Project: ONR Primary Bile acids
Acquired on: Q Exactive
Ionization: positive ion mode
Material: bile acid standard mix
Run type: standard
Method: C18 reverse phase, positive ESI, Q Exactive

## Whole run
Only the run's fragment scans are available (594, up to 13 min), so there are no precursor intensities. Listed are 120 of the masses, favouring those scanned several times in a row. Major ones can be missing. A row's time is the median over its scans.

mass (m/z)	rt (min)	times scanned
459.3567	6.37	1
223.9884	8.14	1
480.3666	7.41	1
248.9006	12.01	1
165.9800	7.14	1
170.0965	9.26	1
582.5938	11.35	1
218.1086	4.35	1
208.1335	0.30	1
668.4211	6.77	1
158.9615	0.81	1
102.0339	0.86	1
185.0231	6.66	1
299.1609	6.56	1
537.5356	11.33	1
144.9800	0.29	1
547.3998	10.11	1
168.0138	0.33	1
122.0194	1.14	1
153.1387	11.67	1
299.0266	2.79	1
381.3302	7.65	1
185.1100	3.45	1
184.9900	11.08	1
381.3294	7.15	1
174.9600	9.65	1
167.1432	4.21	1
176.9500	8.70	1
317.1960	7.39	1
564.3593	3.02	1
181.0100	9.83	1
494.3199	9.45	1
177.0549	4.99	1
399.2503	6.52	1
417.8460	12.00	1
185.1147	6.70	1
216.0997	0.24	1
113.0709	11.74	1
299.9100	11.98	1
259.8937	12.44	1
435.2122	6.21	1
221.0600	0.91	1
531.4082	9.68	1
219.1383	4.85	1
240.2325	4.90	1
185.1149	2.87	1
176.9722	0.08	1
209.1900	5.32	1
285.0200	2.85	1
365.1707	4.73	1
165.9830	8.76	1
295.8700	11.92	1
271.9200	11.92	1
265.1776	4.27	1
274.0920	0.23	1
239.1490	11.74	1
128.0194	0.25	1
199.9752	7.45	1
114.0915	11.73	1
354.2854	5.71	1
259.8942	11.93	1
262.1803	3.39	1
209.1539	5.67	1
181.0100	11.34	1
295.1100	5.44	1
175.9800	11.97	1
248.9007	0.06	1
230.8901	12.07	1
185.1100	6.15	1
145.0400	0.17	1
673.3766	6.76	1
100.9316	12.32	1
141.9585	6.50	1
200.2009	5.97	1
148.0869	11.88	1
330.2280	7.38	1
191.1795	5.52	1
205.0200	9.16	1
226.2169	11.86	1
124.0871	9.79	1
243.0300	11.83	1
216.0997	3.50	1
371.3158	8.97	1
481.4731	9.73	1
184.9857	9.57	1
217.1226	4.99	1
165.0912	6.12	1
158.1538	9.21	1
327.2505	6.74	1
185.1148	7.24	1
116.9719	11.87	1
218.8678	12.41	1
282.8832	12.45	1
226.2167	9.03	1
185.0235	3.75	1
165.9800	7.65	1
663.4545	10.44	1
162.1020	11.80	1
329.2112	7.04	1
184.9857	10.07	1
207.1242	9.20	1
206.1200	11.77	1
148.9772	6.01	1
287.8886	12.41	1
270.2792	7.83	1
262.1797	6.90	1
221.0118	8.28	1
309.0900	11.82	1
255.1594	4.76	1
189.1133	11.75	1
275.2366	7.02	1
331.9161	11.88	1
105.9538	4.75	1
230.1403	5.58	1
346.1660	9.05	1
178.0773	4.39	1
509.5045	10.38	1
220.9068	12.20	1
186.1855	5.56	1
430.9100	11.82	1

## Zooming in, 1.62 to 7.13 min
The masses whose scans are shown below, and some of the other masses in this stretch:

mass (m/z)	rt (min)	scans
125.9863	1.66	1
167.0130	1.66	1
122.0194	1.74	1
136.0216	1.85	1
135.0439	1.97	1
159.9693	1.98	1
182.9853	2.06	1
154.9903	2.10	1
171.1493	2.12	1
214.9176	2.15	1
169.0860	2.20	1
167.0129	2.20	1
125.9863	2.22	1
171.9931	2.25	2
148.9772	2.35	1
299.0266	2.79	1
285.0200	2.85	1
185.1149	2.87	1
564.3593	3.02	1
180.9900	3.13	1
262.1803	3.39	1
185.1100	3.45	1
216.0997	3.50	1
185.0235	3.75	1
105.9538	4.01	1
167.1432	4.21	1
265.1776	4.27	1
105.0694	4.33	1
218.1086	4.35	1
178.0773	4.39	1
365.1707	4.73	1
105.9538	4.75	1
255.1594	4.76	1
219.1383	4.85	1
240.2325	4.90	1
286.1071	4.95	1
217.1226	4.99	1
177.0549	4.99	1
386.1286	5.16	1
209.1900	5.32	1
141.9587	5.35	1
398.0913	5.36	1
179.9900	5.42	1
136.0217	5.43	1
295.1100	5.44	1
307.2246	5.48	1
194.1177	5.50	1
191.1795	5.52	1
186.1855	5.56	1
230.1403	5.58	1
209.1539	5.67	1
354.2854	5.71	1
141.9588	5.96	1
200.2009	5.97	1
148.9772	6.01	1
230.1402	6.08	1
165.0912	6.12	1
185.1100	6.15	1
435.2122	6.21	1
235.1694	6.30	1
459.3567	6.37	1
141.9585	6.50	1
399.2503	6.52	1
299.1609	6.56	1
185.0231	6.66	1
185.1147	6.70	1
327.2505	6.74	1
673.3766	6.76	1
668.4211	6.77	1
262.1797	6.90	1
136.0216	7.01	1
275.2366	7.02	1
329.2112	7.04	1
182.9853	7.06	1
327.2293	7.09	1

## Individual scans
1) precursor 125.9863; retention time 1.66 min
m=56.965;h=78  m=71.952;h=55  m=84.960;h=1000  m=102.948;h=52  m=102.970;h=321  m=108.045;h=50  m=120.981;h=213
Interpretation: Likely calcium adduct ion: CaC3H4NO2+. (p = 0.65)

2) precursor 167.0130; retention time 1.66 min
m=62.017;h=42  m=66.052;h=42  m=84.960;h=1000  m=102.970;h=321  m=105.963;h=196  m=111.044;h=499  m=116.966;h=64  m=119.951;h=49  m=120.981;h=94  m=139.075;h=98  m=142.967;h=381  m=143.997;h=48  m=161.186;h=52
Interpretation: Likely calcium adduct ion: CaC5H7N2O2+. (p = 0.71)

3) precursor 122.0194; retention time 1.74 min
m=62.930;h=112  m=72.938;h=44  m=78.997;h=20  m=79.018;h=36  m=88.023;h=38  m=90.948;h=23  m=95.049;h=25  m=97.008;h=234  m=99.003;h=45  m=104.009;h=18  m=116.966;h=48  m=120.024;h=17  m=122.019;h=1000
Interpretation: No annotation.

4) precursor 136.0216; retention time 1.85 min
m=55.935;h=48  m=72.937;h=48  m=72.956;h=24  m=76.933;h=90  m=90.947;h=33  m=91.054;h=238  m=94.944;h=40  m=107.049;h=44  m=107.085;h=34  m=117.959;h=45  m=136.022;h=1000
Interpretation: Likely inorganic or metal-containing ion. (p = 0.80)

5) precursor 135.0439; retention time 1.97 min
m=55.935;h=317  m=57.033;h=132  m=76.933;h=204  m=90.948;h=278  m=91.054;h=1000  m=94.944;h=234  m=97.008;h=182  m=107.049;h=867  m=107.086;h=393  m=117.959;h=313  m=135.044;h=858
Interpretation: Best ion formula, uncertain: C8H7O2+.

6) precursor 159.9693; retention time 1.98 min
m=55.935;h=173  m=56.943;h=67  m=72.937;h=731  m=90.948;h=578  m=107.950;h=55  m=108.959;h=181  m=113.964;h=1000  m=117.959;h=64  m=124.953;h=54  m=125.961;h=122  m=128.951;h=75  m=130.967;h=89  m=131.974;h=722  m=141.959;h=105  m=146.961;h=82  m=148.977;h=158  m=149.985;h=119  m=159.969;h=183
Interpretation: Likely inorganic or metal-containing ion. (p = 0.80)

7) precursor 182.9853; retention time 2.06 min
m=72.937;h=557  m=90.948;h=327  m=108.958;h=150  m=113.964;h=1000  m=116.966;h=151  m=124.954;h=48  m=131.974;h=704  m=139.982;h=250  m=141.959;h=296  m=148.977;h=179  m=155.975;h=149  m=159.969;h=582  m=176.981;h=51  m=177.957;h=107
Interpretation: Likely inorganic or metal-containing ion. (p = 0.80)

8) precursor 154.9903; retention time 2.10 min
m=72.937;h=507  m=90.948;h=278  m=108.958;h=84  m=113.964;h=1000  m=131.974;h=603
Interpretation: Likely inorganic or metal-containing ion. (p = 0.80)

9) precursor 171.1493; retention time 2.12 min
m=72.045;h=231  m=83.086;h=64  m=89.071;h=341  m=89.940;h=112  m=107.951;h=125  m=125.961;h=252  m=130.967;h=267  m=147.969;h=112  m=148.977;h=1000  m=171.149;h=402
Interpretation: Best ion formula, uncertain: C9H19N2O+. Much of the strong signal is not assigned to this ion.

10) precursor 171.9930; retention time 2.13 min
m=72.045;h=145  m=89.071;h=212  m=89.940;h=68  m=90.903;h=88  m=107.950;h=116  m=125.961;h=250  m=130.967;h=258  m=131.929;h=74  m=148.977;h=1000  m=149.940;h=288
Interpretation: Likely inorganic or metal-containing ion. (p = 0.80)

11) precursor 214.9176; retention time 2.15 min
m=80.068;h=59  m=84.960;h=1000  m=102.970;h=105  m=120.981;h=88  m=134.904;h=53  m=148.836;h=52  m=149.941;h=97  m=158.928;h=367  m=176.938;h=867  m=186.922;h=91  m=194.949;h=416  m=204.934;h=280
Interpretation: Likely inorganic or metal-containing ion. (p = 0.80)

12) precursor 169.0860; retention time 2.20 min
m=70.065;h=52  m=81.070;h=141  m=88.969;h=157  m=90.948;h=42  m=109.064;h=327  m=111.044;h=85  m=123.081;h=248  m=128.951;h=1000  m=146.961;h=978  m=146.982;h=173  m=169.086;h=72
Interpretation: Ion formula C9H13O3+; adduct and structure open. Much of the strong signal is not assigned to this ion.

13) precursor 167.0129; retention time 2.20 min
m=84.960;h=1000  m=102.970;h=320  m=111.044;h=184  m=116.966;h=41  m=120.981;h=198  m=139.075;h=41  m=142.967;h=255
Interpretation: Likely calcium adduct ion: CaC5H7N2O2+. (p = 0.71)

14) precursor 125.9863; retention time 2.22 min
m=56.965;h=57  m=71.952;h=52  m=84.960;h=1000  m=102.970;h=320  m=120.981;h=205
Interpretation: Likely calcium adduct ion: CaC3H4NO2+. (p = 0.65)

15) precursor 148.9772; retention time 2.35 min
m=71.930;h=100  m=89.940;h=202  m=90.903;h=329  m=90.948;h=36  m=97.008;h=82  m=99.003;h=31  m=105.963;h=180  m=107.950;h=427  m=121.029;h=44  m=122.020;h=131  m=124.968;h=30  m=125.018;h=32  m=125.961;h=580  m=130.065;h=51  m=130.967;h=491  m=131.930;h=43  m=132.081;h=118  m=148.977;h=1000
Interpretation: Likely inorganic or metal-containing ion. (p = 0.80)

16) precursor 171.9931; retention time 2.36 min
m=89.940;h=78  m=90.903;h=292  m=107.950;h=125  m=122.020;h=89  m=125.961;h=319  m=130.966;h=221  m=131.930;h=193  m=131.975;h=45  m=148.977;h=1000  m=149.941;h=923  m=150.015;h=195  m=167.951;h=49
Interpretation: Likely inorganic or metal-containing ion. (p = 0.80)

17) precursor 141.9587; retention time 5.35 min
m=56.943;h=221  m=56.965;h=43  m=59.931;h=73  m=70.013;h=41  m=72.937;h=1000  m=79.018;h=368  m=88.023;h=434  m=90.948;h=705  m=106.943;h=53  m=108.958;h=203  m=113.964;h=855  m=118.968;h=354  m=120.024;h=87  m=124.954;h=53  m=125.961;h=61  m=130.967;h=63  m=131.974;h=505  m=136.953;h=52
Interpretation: Likely inorganic or metal-containing ion. (p = 0.80)

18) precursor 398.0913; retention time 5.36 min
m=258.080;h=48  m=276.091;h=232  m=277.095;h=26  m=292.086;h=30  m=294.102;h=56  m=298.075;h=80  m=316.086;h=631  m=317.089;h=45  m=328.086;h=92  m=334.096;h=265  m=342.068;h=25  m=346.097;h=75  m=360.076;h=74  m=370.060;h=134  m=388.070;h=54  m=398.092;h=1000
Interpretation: Neutral losses: C2H4 to 370.060. Formula candidates: C17H20NO8S+ 0.58. Under C17H20NO8S+: assigned product ions: 370.060 C15H16NO8S+, 360.076 C14H18NO8S+, 328.086 C14H18NO6S+, 316.086 C13H18NO6S+, 298.075 C13H16NO5S+, 258.080 C11H16NO4S+.

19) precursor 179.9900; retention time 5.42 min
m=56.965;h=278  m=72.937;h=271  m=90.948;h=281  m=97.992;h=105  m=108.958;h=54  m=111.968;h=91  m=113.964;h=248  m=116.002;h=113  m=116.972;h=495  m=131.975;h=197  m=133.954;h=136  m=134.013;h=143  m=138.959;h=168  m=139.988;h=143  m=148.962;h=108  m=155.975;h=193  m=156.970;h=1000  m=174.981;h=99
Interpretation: Likely inorganic or metal-containing ion. (p = 0.80)

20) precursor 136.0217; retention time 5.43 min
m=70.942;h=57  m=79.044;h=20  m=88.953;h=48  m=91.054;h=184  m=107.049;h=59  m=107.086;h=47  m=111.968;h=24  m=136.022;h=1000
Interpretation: Unknown.

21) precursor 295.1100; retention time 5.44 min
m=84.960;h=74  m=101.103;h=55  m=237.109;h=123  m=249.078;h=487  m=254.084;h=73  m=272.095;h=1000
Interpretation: Likely iron adduct ion: FeC13H23N2O2+. (p = 0.70)

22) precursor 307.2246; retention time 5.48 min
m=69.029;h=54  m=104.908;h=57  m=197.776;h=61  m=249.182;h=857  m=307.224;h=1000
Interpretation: Best ion formula, uncertain: C17H32NaO3+. (p = 0.63).
Fragment ions:
249.182 C14H26NaO2+ (loss of C3H6O)
307.224 C17H32NaO3+ (precursor)

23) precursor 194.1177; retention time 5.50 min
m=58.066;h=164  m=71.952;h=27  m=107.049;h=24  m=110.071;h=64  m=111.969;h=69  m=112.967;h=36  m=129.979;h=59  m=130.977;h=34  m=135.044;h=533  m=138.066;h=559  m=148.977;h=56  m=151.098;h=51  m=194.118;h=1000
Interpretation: C11H16NO2+; most likely C11H15NO2 as [M+H]+. No structure assigned.

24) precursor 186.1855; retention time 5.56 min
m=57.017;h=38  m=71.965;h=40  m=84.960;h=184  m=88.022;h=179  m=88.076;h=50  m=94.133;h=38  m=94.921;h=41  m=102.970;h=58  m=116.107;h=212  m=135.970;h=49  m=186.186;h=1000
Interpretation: C11H24NO+; most likely C11H23NO as [M+H]+. No structure assigned.

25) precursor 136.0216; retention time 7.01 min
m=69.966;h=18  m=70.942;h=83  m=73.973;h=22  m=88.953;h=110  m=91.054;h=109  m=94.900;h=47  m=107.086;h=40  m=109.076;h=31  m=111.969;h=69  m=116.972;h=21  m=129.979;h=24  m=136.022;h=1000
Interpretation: Likely inorganic or metal-containing ion. This scan alone may not settle the call. (p = 0.78)

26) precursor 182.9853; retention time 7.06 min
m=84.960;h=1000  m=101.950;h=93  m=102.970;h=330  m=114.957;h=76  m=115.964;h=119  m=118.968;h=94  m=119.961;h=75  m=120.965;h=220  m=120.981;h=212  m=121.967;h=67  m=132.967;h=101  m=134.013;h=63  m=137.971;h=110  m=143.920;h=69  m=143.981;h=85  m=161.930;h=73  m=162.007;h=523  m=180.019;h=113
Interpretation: Likely inorganic or metal-containing ion. This scan alone may not settle the call. (p = 0.78)

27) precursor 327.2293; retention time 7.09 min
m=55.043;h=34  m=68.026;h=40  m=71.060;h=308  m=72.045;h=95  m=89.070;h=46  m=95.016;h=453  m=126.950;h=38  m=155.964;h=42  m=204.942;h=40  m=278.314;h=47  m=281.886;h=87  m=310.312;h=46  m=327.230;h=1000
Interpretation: No confident match or formula.

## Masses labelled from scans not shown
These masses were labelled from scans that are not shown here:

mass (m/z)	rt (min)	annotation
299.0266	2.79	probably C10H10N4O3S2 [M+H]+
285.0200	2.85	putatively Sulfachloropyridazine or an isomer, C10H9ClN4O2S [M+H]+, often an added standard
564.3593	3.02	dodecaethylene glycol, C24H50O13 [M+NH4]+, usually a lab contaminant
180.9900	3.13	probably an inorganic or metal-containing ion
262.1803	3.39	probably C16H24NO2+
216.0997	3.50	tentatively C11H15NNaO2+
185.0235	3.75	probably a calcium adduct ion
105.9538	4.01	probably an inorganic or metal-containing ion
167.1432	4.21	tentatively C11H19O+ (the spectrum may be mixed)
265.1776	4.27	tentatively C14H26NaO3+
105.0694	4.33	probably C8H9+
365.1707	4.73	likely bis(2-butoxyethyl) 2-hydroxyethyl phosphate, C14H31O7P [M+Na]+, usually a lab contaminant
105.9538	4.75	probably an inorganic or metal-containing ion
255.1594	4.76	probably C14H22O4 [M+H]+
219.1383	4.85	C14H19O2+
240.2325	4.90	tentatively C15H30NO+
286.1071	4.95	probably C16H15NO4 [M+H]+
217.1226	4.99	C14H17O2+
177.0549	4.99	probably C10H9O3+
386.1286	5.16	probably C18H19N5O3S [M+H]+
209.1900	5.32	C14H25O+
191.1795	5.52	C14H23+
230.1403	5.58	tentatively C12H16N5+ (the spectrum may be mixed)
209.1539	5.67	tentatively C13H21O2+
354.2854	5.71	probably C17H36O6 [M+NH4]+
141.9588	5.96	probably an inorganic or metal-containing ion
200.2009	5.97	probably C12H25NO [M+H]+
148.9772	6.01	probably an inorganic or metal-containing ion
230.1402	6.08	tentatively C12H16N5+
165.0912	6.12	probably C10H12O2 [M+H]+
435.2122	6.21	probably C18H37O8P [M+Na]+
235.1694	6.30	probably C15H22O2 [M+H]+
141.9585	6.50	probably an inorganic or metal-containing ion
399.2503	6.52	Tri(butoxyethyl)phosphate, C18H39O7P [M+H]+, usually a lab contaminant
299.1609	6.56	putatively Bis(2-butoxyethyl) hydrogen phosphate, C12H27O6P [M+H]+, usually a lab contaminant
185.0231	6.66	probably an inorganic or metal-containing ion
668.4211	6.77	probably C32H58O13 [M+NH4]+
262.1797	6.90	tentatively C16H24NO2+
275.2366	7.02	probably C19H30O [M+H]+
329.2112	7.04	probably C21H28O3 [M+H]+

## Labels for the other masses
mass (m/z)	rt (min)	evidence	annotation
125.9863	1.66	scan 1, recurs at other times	probably a calcium adduct ion (perhaps background, or a peak's tail)
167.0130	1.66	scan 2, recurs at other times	probably a calcium adduct ion (perhaps background, or a peak's tail)
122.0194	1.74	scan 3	unknown
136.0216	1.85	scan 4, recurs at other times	probably an inorganic or metal-containing ion (perhaps background, or a peak's tail)
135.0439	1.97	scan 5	tentatively C8H7O2+
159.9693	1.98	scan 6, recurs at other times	probably an inorganic or metal-containing ion (perhaps background, or a peak's tail)
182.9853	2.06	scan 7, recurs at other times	probably an inorganic or metal-containing ion (perhaps background, or a peak's tail)
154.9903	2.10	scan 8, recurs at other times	probably an inorganic or metal-containing ion (perhaps background, or a peak's tail)
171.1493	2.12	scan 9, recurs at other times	tentatively C9H19N2O+ (the spectrum may be mixed) (perhaps background, or a peak's tail)
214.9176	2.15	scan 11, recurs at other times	probably an inorganic or metal-containing ion (perhaps background, or a peak's tail)
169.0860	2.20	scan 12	probably C9H13O3+ (the spectrum may be mixed)
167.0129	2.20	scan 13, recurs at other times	probably a calcium adduct ion (perhaps background, or a peak's tail)
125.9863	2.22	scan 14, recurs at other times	probably a calcium adduct ion (perhaps background, or a peak's tail)
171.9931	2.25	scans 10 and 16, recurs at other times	probably an inorganic or metal-containing ion (perhaps background, or a peak's tail)
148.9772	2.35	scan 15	probably an inorganic or metal-containing ion
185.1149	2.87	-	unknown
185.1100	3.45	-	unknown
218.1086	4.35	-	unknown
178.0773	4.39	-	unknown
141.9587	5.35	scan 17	probably an inorganic or metal-containing ion
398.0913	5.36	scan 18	unknown
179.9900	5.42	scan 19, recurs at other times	probably an inorganic or metal-containing ion (perhaps background, or a peak's tail)
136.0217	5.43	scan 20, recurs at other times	unknown (perhaps background, or a peak's tail)
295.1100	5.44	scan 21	probably an iron adduct ion
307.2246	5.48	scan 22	tentatively C17H32NaO3+
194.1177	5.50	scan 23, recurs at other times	probably C11H15NO2 [M+H]+ (perhaps background, or a peak's tail)
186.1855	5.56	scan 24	probably C11H23NO [M+H]+
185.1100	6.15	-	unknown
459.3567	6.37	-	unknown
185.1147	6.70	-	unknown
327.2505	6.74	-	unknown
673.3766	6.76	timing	probably [M+Na]+ of the molecule that gives 668.4211 (C32H58O13)
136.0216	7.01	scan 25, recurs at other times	probably an inorganic or metal-containing ion (perhaps background, or a peak's tail)
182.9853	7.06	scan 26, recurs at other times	probably an inorganic or metal-containing ion (perhaps background, or a peak's tail)
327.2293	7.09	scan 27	unknown

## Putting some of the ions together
- At 6.77 min, 2 masses probably come from one molecule, C32H58O13: 668.4211 [M+NH4]+ and 673.3766 [M+Na]+.